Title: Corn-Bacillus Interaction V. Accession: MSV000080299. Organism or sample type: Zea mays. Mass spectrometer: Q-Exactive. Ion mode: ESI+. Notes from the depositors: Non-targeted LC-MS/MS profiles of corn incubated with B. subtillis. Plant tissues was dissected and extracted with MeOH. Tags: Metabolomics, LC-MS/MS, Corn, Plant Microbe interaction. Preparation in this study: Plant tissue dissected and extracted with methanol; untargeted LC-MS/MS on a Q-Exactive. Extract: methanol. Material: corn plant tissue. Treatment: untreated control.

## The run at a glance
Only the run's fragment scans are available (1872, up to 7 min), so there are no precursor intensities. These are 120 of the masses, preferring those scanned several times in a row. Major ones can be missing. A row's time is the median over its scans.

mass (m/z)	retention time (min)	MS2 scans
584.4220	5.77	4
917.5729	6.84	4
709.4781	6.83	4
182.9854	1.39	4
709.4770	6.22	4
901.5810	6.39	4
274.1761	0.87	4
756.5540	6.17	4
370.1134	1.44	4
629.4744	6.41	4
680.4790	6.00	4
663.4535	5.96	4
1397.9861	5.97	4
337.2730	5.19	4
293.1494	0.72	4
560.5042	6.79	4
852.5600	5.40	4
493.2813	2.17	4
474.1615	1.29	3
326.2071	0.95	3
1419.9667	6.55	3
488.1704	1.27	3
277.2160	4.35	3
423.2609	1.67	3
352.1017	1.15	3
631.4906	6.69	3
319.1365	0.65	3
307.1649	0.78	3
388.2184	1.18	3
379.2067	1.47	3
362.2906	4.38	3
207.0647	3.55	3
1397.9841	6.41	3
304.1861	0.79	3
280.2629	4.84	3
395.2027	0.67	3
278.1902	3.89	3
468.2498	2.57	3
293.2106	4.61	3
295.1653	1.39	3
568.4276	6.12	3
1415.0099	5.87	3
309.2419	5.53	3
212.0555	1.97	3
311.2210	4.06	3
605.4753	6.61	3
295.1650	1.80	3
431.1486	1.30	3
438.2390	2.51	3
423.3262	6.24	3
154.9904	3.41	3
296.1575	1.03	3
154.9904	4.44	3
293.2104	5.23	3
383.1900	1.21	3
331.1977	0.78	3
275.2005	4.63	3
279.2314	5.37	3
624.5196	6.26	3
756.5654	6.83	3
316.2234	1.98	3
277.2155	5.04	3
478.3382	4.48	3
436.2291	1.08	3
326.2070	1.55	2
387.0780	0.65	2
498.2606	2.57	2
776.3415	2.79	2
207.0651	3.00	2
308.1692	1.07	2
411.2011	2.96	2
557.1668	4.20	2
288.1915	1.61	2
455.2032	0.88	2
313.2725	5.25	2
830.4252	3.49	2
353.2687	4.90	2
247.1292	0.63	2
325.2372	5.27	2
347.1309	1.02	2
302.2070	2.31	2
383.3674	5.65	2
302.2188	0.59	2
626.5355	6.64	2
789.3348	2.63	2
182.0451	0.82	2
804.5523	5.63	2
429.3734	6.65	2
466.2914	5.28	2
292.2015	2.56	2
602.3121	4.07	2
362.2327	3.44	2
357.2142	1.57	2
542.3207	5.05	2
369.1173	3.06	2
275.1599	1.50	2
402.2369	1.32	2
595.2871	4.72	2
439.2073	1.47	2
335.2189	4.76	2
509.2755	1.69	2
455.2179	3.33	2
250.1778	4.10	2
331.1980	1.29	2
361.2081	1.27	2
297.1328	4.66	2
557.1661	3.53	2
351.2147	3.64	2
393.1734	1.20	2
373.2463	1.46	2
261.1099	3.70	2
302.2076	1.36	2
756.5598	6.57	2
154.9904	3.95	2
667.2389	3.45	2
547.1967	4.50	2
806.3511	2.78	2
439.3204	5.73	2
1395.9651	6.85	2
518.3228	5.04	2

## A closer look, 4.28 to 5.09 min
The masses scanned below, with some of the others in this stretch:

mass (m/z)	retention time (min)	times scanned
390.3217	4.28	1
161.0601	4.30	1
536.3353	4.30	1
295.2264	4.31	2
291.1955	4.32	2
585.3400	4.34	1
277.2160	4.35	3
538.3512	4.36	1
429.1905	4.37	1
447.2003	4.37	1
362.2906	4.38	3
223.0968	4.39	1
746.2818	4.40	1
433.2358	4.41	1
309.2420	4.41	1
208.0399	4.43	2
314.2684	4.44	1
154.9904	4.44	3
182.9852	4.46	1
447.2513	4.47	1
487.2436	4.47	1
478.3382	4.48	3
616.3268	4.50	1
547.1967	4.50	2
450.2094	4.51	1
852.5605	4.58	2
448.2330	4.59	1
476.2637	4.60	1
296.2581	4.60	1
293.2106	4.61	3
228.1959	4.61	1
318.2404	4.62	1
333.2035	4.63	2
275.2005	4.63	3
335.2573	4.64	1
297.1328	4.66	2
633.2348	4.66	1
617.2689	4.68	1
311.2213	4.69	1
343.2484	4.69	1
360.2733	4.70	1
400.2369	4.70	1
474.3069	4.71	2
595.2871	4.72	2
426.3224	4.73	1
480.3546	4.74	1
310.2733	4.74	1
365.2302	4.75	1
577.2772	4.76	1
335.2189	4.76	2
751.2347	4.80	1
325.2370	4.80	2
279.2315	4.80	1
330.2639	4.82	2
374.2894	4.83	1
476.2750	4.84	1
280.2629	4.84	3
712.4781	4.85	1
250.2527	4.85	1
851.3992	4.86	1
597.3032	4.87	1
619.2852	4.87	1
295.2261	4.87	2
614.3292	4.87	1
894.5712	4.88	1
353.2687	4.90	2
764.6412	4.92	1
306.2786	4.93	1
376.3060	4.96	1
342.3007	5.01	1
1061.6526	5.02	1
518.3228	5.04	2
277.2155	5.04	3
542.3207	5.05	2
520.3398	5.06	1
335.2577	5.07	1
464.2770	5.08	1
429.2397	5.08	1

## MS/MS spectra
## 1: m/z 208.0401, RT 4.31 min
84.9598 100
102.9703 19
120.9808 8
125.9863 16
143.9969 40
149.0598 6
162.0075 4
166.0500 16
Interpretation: Reads as calcium adduct ion (CaC7H10N3O2+). This scan alone may not settle the call.

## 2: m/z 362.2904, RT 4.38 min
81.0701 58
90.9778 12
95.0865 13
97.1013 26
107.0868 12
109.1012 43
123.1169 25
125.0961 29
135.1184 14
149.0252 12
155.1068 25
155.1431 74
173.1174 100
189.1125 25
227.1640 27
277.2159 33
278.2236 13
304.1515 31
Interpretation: Tentatively the lipid FA 19:1;O3 (C19H36O5, [M+NH4]+).
Peak formulas, by exact mass:
- 81.0701: C6H9+
- 95.0865: C7H11+
- 97.1013: C7H13+
- 109.1012: C8H13+
- 123.1169: C9H15+
- 125.0961: C8H13O+
- 155.1068: C9H15O2+
- 155.1431: C10H19O+
- 173.1174: C9H17O3+
- 189.1125: C9H17O4+
- 277.2159: C18H29O2+
- 278.2236: C18H30O2+•

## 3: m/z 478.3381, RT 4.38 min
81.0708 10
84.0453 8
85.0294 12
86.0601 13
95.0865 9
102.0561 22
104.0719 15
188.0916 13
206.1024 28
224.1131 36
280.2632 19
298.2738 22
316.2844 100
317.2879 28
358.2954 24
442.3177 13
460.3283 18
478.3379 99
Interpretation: Likely formula C24H47NO8 ([M+H]+, ion C24H48NO8+). This scan alone may not settle the call.
Peak formulas, by exact mass:
- 81.0708: C6H9+
- 84.0453: C4H6NO+
- 85.0294: C4H5O2+
- 86.0601: C4H8NO+
- 95.0865: C7H11+
- 188.0916: C8H14NO4+
- 206.1024: C8H16NO5+
- 224.1131: C8H18NO6+
- 280.2632: C18H34NO+
- 298.2738: C18H36NO2+
- 316.2844: C18H38NO3+
- 358.2954: C20H40NO4+
- 442.3177: C24H44NO6+
- 460.3283: C24H46NO7+
- 478.3379: C24H48NO8+ precursor

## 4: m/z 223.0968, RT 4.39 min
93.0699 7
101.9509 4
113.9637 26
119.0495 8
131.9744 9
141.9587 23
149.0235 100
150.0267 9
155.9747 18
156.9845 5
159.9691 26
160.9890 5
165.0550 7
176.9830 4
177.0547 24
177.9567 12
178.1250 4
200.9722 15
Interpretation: Best structure, with high confidence: Diethyl phthalate, CCOC(=O)c1ccccc1C(=O)OCC (C12H14O4, [M+H]+). Likely class: Benzene and substituted derivatives.
Candidates for C12H14O4 [M+H]+, with the chance of each:
- Diethyl phthalate, CCOC(=O)c1ccccc1C(=O)OCC 0.93
- not listed 0.07
Peak formulas, by exact mass:
- 93.0699: C7H9+
- 119.0495: C8H7O+
- 149.0235: C8H5O3+
- 165.0550: C9H9O3+
- 177.0547: C10H9O3+

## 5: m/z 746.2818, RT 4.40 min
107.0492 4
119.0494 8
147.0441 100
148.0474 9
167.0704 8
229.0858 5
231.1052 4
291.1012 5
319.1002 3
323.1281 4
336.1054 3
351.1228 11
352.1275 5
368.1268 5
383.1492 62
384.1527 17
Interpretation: Likely formula C40H40O13 ([M+NH4]+, ion C40H44NO13+).
Peak formulas, by exact mass:
- 119.0494: C8H7O+
- 147.0441: C9H7O2+
- 167.0704: C9H11O3+
- 229.0858: C14H13O3+
- 291.1012: C19H15O3+
- 323.1281: C20H19O4+
- 351.1228: C21H19O5+
- 368.1268: C24H18NO3+
- 383.1492: C22H23O6+

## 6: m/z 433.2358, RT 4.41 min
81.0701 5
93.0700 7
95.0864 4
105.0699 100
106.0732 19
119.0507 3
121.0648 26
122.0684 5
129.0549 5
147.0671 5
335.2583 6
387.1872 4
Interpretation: Likely formula C21H37O7P ([M+H]+, ion C21H38O7P+). Likely class: Glycerophospholipids. This scan alone may not settle the call.
Peak formulas, by exact mass:
- 81.0701: C6H9+
- 93.0700: C7H9+
- 95.0864: C7H11+
- 105.0699: C8H9+
- 121.0648: C8H9O+
- 129.0549: C6H9O3+
- 335.2583: C21H35O3+

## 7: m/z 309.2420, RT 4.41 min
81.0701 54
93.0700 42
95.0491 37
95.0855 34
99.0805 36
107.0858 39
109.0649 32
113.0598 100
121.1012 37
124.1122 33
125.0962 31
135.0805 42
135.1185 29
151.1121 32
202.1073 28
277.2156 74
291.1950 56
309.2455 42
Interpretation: Ion formula C19H33O3+; adduct and structure open. Likely class: Fatty Acyls. This scan alone may not settle the call.
Peak formulas, by exact mass:
- 81.0701: C6H9+
- 93.0700: C7H9+
- 95.0491: C6H7O+
- 95.0855: C7H11+
- 99.0805: C6H11O+
- 107.0858: C8H11+
- 109.0649: C7H9O+
- 113.0598: C6H9O2+
- 121.1012: C9H13+
- 125.0962: C8H13O+
- 135.0805: C9H11O+
- 151.1121: C10H15O+
- 277.2156: C18H29O2+
- 309.2455: C19H33O3+ precursor

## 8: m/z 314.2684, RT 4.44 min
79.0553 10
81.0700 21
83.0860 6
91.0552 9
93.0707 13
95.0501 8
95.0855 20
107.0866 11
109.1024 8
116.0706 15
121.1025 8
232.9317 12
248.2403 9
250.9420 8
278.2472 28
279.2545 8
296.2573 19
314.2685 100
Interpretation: Ion formula C18H36NO3+; adduct and structure open.
Peak formulas, by exact mass:
- 79.0553: C6H7+
- 81.0700: C6H9+
- 83.0860: C6H11+
- 91.0552: C7H7+
- 93.0707: C7H9+
- 95.0501: C6H7O+
- 95.0855: C7H11+
- 107.0866: C8H11+
- 116.0706: C5H10NO2+
- 278.2472: C18H32NO+
- 296.2573: C18H34NO2+
- 314.2685: C18H36NO3+ precursor

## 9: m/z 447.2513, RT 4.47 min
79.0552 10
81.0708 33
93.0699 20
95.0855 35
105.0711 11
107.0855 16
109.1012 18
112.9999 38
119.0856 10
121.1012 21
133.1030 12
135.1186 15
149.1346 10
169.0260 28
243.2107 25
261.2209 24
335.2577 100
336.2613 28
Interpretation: Likely formula C22H39O7P ([M+H]+, ion C22H40O7P+). Likely class: Glycerophospholipids.
Candidates for C22H39O7P [M+H]+, with the chance of each:
- CCC=CCC=CCC=CCCCCCCCC(=O)OCC(O)COP(=O)(O)OC (in silico) 0.11
- CCC=CCC=CCC=CCCCCCCCC(=O)OC(CO)COP(=O)(O)OC (in silico) 0.04
- not listed 0.85
Peak formulas, by exact mass:
- 79.0552: C6H7+
- 81.0708: C6H9+
- 93.0699: C7H9+
- 95.0855: C7H11+
- 107.0855: C8H11+
- 109.1012: C8H13+
- 112.9999: CH6O4P+
- 119.0856: C9H11+
- 121.1012: C9H13+
- 169.0260: C4H10O5P+
- 243.2107: C18H27+
- 261.2209: C18H29O+
- 335.2577: C21H35O3+

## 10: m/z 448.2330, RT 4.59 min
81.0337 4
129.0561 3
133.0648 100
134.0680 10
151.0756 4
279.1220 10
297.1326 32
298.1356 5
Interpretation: Likely formula C24H30O7 ([M+NH4]+, ion C24H34NO7+). Likely class: Benzene and substituted derivatives.
Peak formulas, by exact mass:
- 81.0337: C5H5O+
- 133.0648: C9H9O+
- 151.0756: C9H11O2+
- 279.1220: C15H19O5+
- 297.1326: C15H21O6+

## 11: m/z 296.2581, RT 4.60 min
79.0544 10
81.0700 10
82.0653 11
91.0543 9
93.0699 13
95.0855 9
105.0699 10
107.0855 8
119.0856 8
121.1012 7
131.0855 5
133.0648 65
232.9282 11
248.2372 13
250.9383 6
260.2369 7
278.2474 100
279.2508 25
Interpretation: Ion formula C18H34NO2+; adduct and structure open.
Peak formulas, by exact mass:
- 79.0544: C6H7+
- 81.0700: C6H9+
- 82.0653: C5H8N+
- 91.0543: C7H7+
- 93.0699: C7H9+
- 95.0855: C7H11+
- 105.0699: C8H9+
- 107.0855: C8H11+
- 119.0856: C9H11+
- 121.1012: C9H13+
- 131.0855: C10H11+
- 133.0648: C9H9O+
- 248.2372: C17H30N+
- 260.2369: C18H30N+
- 278.2474: C18H32NO+

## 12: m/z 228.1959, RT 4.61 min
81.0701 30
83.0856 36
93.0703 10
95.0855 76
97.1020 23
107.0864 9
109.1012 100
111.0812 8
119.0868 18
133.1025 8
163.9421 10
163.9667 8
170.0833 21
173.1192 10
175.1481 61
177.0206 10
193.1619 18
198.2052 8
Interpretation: Ion formula C13H26NO2+; adduct and structure open. Likely class: Fatty Acyls.
Peak formulas, by exact mass:
- 81.0701: C6H9+
- 83.0856: C6H11+
- 93.0703: C7H9+
- 95.0855: C7H11+
- 97.1020: C7H13+
- 107.0864: C8H11+
- 109.1012: C8H13+
- 111.0812: C7H11O+
- 175.1481: C13H19+

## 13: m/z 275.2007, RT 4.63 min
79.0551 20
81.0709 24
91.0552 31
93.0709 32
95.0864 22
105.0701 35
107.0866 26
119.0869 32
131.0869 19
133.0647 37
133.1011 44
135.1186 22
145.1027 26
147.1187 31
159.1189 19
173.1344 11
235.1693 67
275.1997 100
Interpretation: Ion formula C18H27O2+; adduct and structure open. Likely class: Fatty Acyls.
Peak formulas, by exact mass:
- 79.0551: C6H7+
- 81.0709: C6H9+
- 91.0552: C7H7+
- 93.0709: C7H9+
- 95.0864: C7H11+
- 105.0701: C8H9+
- 107.0866: C8H11+
- 133.0647: C9H9O+
- 133.1011: C10H13+
- 235.1693: C15H23O2+
- 275.1997: C18H27O2+ precursor

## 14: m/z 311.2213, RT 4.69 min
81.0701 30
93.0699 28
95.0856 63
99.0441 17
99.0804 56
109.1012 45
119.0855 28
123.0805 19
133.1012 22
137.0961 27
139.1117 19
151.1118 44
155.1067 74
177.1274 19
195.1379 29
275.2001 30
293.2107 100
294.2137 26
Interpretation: Ion formula C18H31O4+; adduct and structure open.
Peak formulas, by exact mass:
- 81.0701: C6H9+
- 93.0699: C7H9+
- 95.0856: C7H11+
- 99.0441: C5H7O2+
- 99.0804: C6H11O+
- 109.1012: C8H13+
- 119.0855: C9H11+
- 123.0805: C8H11O+
- 133.1012: C10H13+
- 137.0961: C9H13O+
- 139.1117: C9H15O+
- 151.1118: C10H15O+
- 155.1067: C9H15O2+
- 177.1274: C12H17O+
- 195.1379: C12H19O2+
- 275.2001: C18H27O2+
- 293.2107: C18H29O3+

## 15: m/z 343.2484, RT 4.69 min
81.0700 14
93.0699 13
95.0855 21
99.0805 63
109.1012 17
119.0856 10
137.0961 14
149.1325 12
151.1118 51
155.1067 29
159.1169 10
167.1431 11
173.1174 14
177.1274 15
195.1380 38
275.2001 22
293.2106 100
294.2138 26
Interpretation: Tentatively the lipid FA 18:2;O3 methyl ester (C19H34O5, [M+H]+).
Peak formulas, by exact mass:
- 81.0700: C6H9+
- 93.0699: C7H9+
- 95.0855: C7H11+
- 99.0805: C6H11O+
- 109.1012: C8H13+
- 119.0856: C9H11+
- 137.0961: C9H13O+
- 149.1325: C11H17+
- 151.1118: C10H15O+
- 155.1067: C9H15O2+
- 159.1169: C12H15+
- 167.1431: C11H19O+
- 173.1174: C9H17O3+
- 177.1274: C12H17O+
- 195.1380: C12H19O2+
- 275.2001: C18H27O2+
- 293.2106: C18H29O3+

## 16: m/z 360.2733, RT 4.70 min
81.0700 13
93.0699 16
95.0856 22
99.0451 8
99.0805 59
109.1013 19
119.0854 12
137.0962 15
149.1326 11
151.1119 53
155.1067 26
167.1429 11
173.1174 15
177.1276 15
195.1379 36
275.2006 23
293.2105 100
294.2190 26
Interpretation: Elutes with scan 15, and the two masses fit one molecule, C19H34O5, as [M+H]+ there and [M+NH4]+ here. That would make the ion C19H38NO5+.
Peak formulas, by exact mass:
- 81.0700: C6H9+
- 93.0699: C7H9+
- 95.0856: C7H11+
- 99.0451: C5H7O2+
- 99.0805: C6H11O+
- 109.1013: C8H13+
- 119.0854: C9H11+
- 137.0962: C9H13O+
- 149.1326: C11H17+
- 151.1119: C10H15O+
- 155.1067: C9H15O2+
- 167.1429: C11H19O+
- 173.1174: C9H17O3+
- 177.1276: C12H17O+
- 195.1379: C12H19O2+
- 275.2006: C18H27O2+
- 293.2105: C18H29O3+
- 294.2190: C18H30O3+•

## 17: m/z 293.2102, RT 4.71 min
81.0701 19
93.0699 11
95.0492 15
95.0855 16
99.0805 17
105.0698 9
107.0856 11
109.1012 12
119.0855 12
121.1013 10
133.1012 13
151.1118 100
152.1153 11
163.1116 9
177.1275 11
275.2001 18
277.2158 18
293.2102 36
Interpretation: Ion formula C18H29O3+; adduct and structure open.
Peak formulas, by exact mass:
- 81.0701: C6H9+
- 93.0699: C7H9+
- 95.0492: C6H7O+
- 95.0855: C7H11+
- 99.0805: C6H11O+
- 105.0698: C8H9+
- 107.0856: C8H11+
- 109.1012: C8H13+
- 119.0855: C9H11+
- 121.1013: C9H13+
- 133.1012: C10H13+
- 151.1118: C10H15O+
- 163.1116: C11H15O+
- 177.1275: C12H17O+
- 275.2001: C18H27O2+
- 293.2102: C18H29O3+ precursor

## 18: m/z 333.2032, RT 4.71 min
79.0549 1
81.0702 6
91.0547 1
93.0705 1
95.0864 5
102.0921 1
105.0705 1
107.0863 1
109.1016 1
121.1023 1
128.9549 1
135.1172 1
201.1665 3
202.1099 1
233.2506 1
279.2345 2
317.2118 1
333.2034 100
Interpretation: Tentatively the lipid FA 18:3;O2 (C18H30O4, [M+Na]+).
Peak formulas, by exact mass:
- 79.0549: C6H7+
- 81.0702: C6H9+
- 91.0547: C7H7+
- 93.0705: C7H9+
- 95.0864: C7H11+
- 105.0705: C8H9+
- 107.0863: C8H11+
- 109.1016: C8H13+
- 121.1023: C9H13+
- 135.1172: C10H15+
- 333.2034: C18H30NaO4+ precursor

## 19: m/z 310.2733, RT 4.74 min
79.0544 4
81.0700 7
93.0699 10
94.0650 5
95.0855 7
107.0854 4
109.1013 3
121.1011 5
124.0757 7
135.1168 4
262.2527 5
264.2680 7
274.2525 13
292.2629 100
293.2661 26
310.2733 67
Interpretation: Ion formula C19H36NO2+; adduct and structure open.
Peak formulas, by exact mass:
- 81.0700: C6H9+
- 93.0699: C7H9+
- 94.0650: C6H8N+
- 95.0855: C7H11+
- 107.0854: C8H11+
- 121.1011: C9H13+
- 124.0757: C7H10NO+
- 262.2527: C18H32N+
- 264.2680: C18H34N+
- 274.2525: C19H32N+
- 292.2629: C19H34NO+
- 310.2733: C19H36NO2+ precursor

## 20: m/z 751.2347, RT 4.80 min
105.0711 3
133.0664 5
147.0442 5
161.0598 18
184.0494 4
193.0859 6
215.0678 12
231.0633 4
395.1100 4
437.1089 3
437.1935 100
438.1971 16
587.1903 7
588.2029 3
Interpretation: Likely formula C40H40O13 ([M+Na]+, ion C40H40NaO13+).
Peak formulas, by exact mass:
- 147.0442: C9H7O2+
- 161.0598: C10H9O2+
- 193.0859: C11H13O3+
- 215.0678: C11H12NaO3+
- 231.0633: C11H12NaO4+

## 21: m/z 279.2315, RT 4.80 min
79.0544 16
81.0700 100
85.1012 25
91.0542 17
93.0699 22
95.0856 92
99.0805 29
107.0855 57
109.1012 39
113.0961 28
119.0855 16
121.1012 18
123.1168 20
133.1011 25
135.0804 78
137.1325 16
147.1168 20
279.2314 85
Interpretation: Ion formula C18H31O2+; adduct and structure open. Likely class: Fatty Acyls.
Peak formulas, by exact mass:
- 79.0544: C6H7+
- 81.0700: C6H9+
- 85.1012: C6H13+
- 91.0542: C7H7+
- 93.0699: C7H9+
- 95.0856: C7H11+
- 99.0805: C6H11O+
- 107.0855: C8H11+
- 109.1012: C8H13+
- 113.0961: C7H13O+
- 119.0855: C9H11+
- 121.1012: C9H13+
- 123.1168: C9H15+
- 133.1011: C10H13+
- 135.0804: C9H11O+
- 137.1325: C10H17+
- 147.1168: C11H15+
- 279.2314: C18H31O2+ precursor

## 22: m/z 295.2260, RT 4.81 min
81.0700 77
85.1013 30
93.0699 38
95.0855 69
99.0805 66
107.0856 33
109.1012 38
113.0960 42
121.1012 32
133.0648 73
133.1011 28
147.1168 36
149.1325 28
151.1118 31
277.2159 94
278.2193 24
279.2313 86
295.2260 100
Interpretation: Ion formula C18H31O3+; adduct and structure open.
Peak formulas, by exact mass:
- 81.0700: C6H9+
- 85.1013: C6H13+
- 93.0699: C7H9+
- 95.0855: C7H11+
- 99.0805: C6H11O+
- 107.0856: C8H11+
- 109.1012: C8H13+
- 113.0960: C7H13O+
- 121.1012: C9H13+
- 133.0648: C9H9O+
- 133.1011: C10H13+
- 147.1168: C11H15+
- 149.1325: C11H17+
- 151.1118: C10H15O+
- 277.2159: C18H29O2+
- 295.2260: C18H31O3+ precursor

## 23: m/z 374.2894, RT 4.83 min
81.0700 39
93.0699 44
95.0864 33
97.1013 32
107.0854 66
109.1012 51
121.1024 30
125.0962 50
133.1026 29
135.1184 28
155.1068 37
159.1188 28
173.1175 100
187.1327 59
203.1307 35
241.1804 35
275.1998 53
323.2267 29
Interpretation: Ion formula C20H40NO5+; adduct and structure open.
Peak formulas, by exact mass:
- 81.0700: C6H9+
- 93.0699: C7H9+
- 95.0864: C7H11+
- 97.1013: C7H13+
- 107.0854: C8H11+
- 109.1012: C8H13+
- 125.0962: C8H13O+
- 155.1068: C9H15O2+
- 173.1175: C9H17O3+
- 187.1327: C10H19O3+
- 203.1307: C13H17NO+•
- 241.1804: C14H25O3+
- 275.1998: C18H27O2+

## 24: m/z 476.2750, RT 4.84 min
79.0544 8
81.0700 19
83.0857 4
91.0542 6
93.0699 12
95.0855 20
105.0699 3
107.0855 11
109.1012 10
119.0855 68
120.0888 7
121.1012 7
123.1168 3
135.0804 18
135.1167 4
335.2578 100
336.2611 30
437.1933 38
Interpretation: Lipid: LPE 18:3 (C23H42NO7P, [M+H]+).
Peak formulas, by exact mass:
- 79.0544: C6H7+
- 81.0700: C6H9+
- 91.0542: C7H7+
- 93.0699: C7H9+
- 95.0855: C7H11+
- 107.0855: C8H11+
- 109.1012: C8H13+
- 119.0855: C9H11+
- 121.1012: C9H13+
- 135.0804: C9H11O+
- 135.1167: C10H15+
- 335.2578: C21H35O3+

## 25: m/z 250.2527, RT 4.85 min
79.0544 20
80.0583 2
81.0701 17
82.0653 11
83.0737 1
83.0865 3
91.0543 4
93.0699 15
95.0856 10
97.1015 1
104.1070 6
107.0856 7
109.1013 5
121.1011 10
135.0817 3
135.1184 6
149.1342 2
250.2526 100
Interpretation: Ion formula C17H32N+; adduct and structure open.
Peak formulas, by exact mass:
- 79.0544: C6H7+
- 81.0701: C6H9+
- 82.0653: C5H8N+
- 83.0865: C6H11+
- 91.0543: C7H7+
- 93.0699: C7H9+
- 95.0856: C7H11+
- 97.1015: C7H13+
- 107.0856: C8H11+
- 109.1013: C8H13+
- 121.1011: C9H13+
- 250.2526: C17H32N+ precursor

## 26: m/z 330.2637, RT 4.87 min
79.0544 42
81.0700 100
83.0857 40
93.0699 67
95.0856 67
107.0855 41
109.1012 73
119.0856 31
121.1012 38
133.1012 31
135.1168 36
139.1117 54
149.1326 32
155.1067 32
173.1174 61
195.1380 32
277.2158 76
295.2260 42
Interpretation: Likely formula C18H32O4 ([M+NH4]+, ion C18H36NO4+).
Peak formulas, by exact mass:
- 79.0544: C6H7+
- 81.0700: C6H9+
- 83.0857: C6H11+
- 93.0699: C7H9+
- 95.0856: C7H11+
- 107.0855: C8H11+
- 109.1012: C8H13+
- 119.0856: C9H11+
- 121.1012: C9H13+
- 133.1012: C10H13+
- 135.1168: C10H15+
- 139.1117: C9H15O+
- 149.1326: C11H17+
- 155.1067: C9H15O2+
- 173.1174: C9H17O3+
- 277.2158: C18H29O2+
- 295.2260: C18H31O3+

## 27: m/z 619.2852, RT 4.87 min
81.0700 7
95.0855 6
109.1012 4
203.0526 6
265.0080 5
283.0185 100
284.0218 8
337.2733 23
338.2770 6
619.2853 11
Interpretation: [M+Na]+ of LPI 18:2, C27H49O12P.
Peak formulas, by exact mass:
- 81.0700: C6H9+
- 95.0855: C7H11+
- 203.0526: C6H12NaO6+
- 265.0080: C6H11NaO8P+
- 283.0185: C6H13NaO9P+
- 619.2853: C27H49NaO12P+ precursor

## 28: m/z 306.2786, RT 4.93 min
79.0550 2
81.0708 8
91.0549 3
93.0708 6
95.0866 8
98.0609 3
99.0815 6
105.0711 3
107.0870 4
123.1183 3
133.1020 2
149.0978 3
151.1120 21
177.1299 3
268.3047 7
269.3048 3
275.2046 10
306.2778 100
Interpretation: Ion formula C20H36NO+; adduct and structure open. Possibly formed in the source.
Peak formulas, by exact mass:
- 79.0550: C6H7+
- 81.0708: C6H9+
- 91.0549: C7H7+
- 93.0708: C7H9+
- 95.0866: C7H11+
- 98.0609: C5H8NO+
- 99.0815: C6H11O+
- 133.1020: C10H13+
- 151.1120: C10H15O+
- 306.2778: C20H36NO+ precursor

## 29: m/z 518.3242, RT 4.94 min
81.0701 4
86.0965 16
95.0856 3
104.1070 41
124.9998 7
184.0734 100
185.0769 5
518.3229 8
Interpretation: Lipid: LPC 18:3 (C26H48NO7P, [M+H]+).
Peak formulas, by exact mass:
- 81.0701: C6H9+
- 86.0965: C5H12N+
- 104.1070: C5H14NO+
- 124.9998: C2H6O4P+
- 184.0734: C5H15NO4P+
- 518.3229: C26H49NO7P+ precursor

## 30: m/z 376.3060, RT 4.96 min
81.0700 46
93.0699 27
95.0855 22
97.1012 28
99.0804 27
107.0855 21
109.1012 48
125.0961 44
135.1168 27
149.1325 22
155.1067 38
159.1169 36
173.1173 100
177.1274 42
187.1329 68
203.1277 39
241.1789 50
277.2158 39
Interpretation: Likely formula C20H38O5 ([M+NH4]+, ion C20H42NO5+). Likely class: Fatty Acyls.
Peak formulas, by exact mass:
- 81.0700: C6H9+
- 93.0699: C7H9+
- 95.0855: C7H11+
- 97.1012: C7H13+
- 99.0804: C6H11O+
- 107.0855: C8H11+
- 109.1012: C8H13+
- 125.0961: C8H13O+
- 135.1168: C10H15+
- 149.1325: C11H17+
- 155.1067: C9H15O2+
- 159.1169: C12H15+
- 173.1173: C9H17O3+
- 177.1274: C12H17O+
- 187.1329: C10H19O3+
- 203.1277: C10H19O4+
- 277.2158: C18H29O2+

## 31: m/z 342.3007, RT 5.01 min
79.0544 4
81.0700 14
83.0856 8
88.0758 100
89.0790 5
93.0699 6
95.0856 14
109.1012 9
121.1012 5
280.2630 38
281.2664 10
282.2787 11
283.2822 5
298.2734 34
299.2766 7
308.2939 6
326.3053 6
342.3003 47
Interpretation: Ion formula C20H40NO3+; adduct and structure open.
Peak formulas, by exact mass:
- 79.0544: C6H7+
- 81.0700: C6H9+
- 83.0856: C6H11+
- 88.0758: C4H10NO+
- 93.0699: C7H9+
- 95.0856: C7H11+
- 109.1012: C8H13+
- 121.1012: C9H13+
- 280.2630: C18H34NO+
- 282.2787: C18H36NO+
- 298.2734: C18H36NO2+
- 342.3003: C20H40NO3+ precursor

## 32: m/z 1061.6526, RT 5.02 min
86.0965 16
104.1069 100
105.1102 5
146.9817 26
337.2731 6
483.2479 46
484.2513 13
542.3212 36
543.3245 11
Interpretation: Ion formula C52H100N2NaO14P2+; adduct and structure open. Likely class: Glycerophospholipids.
Peak formulas, by exact mass:
- 86.0965: C5H12N+
- 104.1069: C5H14NO+
- 146.9817: C2H5NaO4P+

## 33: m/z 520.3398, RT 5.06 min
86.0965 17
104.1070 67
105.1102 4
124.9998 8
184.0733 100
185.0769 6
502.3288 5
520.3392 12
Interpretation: [M+H]+ of LPC 18:2, C26H50NO7P (rule-based lipid annotation).
Peak formulas, by exact mass:
- 86.0965: C5H12N+
- 104.1070: C5H14NO+
- 124.9998: C2H6O4P+
- 184.0733: C5H15NO4P+
- 502.3288: C26H49NO6P+
- 520.3392: C26H51NO7P+ precursor

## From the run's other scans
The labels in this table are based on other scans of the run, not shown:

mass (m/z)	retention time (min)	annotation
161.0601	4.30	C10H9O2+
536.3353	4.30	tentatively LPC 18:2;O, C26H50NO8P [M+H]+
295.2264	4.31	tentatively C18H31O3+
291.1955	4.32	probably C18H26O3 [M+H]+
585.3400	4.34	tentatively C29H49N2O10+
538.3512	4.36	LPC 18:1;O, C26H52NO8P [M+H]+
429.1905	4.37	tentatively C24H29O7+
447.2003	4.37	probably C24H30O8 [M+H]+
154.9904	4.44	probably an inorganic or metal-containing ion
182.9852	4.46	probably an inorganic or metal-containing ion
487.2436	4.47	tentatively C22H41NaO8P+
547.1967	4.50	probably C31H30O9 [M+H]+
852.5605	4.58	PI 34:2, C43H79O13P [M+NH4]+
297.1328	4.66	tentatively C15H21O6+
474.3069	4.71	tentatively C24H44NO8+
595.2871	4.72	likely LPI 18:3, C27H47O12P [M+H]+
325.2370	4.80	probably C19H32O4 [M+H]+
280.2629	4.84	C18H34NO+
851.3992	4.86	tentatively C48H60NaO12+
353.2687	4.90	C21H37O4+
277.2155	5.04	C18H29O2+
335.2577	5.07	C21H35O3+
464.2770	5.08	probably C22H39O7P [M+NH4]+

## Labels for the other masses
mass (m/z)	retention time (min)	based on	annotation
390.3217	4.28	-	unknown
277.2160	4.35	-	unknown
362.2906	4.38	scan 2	tentatively FA 19:1;O3, C19H36O5 [M+NH4]+
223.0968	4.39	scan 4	Diethyl phthalate, C12H14O4 [M+H]+, usually a lab contaminant
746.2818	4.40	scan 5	probably C40H40O13 [M+NH4]+
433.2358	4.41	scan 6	probably C21H37O7P [M+H]+
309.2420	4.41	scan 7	probably C19H33O3+
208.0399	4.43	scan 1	probably a calcium adduct ion
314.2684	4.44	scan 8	C18H36NO3+
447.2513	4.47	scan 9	probably C22H39O7P [M+H]+
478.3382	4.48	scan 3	probably C24H47NO8 [M+H]+
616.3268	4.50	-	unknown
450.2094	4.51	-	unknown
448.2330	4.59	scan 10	probably C24H30O7 [M+NH4]+
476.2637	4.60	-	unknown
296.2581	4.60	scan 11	C18H34NO2+
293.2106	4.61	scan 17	C18H29O3+
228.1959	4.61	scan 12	C13H26NO2+
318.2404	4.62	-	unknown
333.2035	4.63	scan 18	tentatively FA 18:3;O2, C18H30O4 [M+Na]+
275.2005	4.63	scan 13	C18H27O2+
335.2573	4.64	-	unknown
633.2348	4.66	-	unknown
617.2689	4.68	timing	probably [M+Na]+ of the molecule that gives 595.2871 (likely LPI 18:3)
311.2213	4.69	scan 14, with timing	probably [M+H]+ of the molecule that gives 333.2035 (tentatively FA 18:3;O2)
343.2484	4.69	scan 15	tentatively FA 18:2;O3 methyl ester, C19H34O5 [M+H]+
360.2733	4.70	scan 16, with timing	probably [M+NH4]+ of the molecule that gives 343.2484 (tentatively FA 18:2;O3 methyl ester)
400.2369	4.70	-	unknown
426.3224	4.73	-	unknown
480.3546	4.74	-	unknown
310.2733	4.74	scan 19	C19H36NO2+
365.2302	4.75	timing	probably [M+Na]+ of the molecule that gives 343.2484 (tentatively FA 18:2;O3 methyl ester)
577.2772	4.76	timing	probably [M+H-H2O]+ of the molecule that gives 595.2871 (likely LPI 18:3)
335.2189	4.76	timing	probably [M+Na]+ of the molecule that gives 330.2639 (C18H32O4)
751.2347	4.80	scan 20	probably C40H40O13 [M+Na]+
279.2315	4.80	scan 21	C18H31O2+
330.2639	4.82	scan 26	probably C18H32O4 [M+NH4]+
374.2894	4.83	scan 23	C20H40NO5+
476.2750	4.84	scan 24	LPE 18:3, C23H42NO7P [M+H]+
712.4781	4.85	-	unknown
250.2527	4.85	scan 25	C17H32N+
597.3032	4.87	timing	probably [M+H]+ of the molecule that gives 619.2852 (LPI 18:2)
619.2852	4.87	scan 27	LPI 18:2, C27H49O12P [M+Na]+
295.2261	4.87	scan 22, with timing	probably [M+H-H2O]+ of the molecule that gives 330.2639 (C18H32O4)
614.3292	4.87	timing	probably [M+NH4]+ of the molecule that gives 619.2852 (LPI 18:2)
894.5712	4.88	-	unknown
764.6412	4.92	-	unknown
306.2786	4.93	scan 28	C20H36NO+
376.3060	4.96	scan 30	probably C20H38O5 [M+NH4]+
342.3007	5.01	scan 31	C20H40NO3+
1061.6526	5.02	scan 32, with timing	probably [2M+Na]+ of the molecule that gives 520.3398 (LPC 18:2)
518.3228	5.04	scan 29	LPC 18:3, C26H48NO7P [M+H]+
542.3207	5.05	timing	probably [M+Na]+ of the molecule that gives 520.3398 (LPC 18:2)
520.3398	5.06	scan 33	LPC 18:2, C26H50NO7P [M+H]+
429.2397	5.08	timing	probably [M+H-H2O]+ of the molecule that gives 464.2770 (C22H39O7P)

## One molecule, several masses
- At 4.63 min, 2 masses probably come from one molecule, tentatively FA 18:3;O2 (C18H30O4): 333.2035 [M+Na]+ and 311.2213 [M+H]+.
- At 4.69 min, 3 masses probably come from one molecule, tentatively FA 18:2;O3 methyl ester (C19H34O5): 343.2484 [M+H]+, 365.2302 [M+Na]+ and 360.2733 [M+NH4]+.
- At 4.72 min, 3 masses probably come from one molecule, likely LPI 18:3 (C27H47O12P): 595.2871 [M+H]+, 617.2689 [M+Na]+ and 577.2772 [M+H-H2O]+.
- At 4.82 min, 3 masses probably come from one molecule, C18H32O4: 330.2639 [M+NH4]+, 335.2189 [M+Na]+ and 295.2261 [M+H-H2O]+.
- At 4.87 min, 3 masses probably come from one molecule, LPI 18:2 (C27H49O12P): 619.2852 [M+Na]+, 597.3032 [M+H]+ and 614.3292 [M+NH4]+.
- At 5.06 min, 3 masses probably come from one molecule, LPC 18:2 (C26H50NO7P): 520.3398 [M+H]+, 542.3207 [M+Na]+ and 1061.6526 [2M+Na]+.
- At 5.08 min, 2 masses probably come from one molecule, C22H39O7P: 464.2770 [M+NH4]+ and 429.2397 [M+H-H2O]+.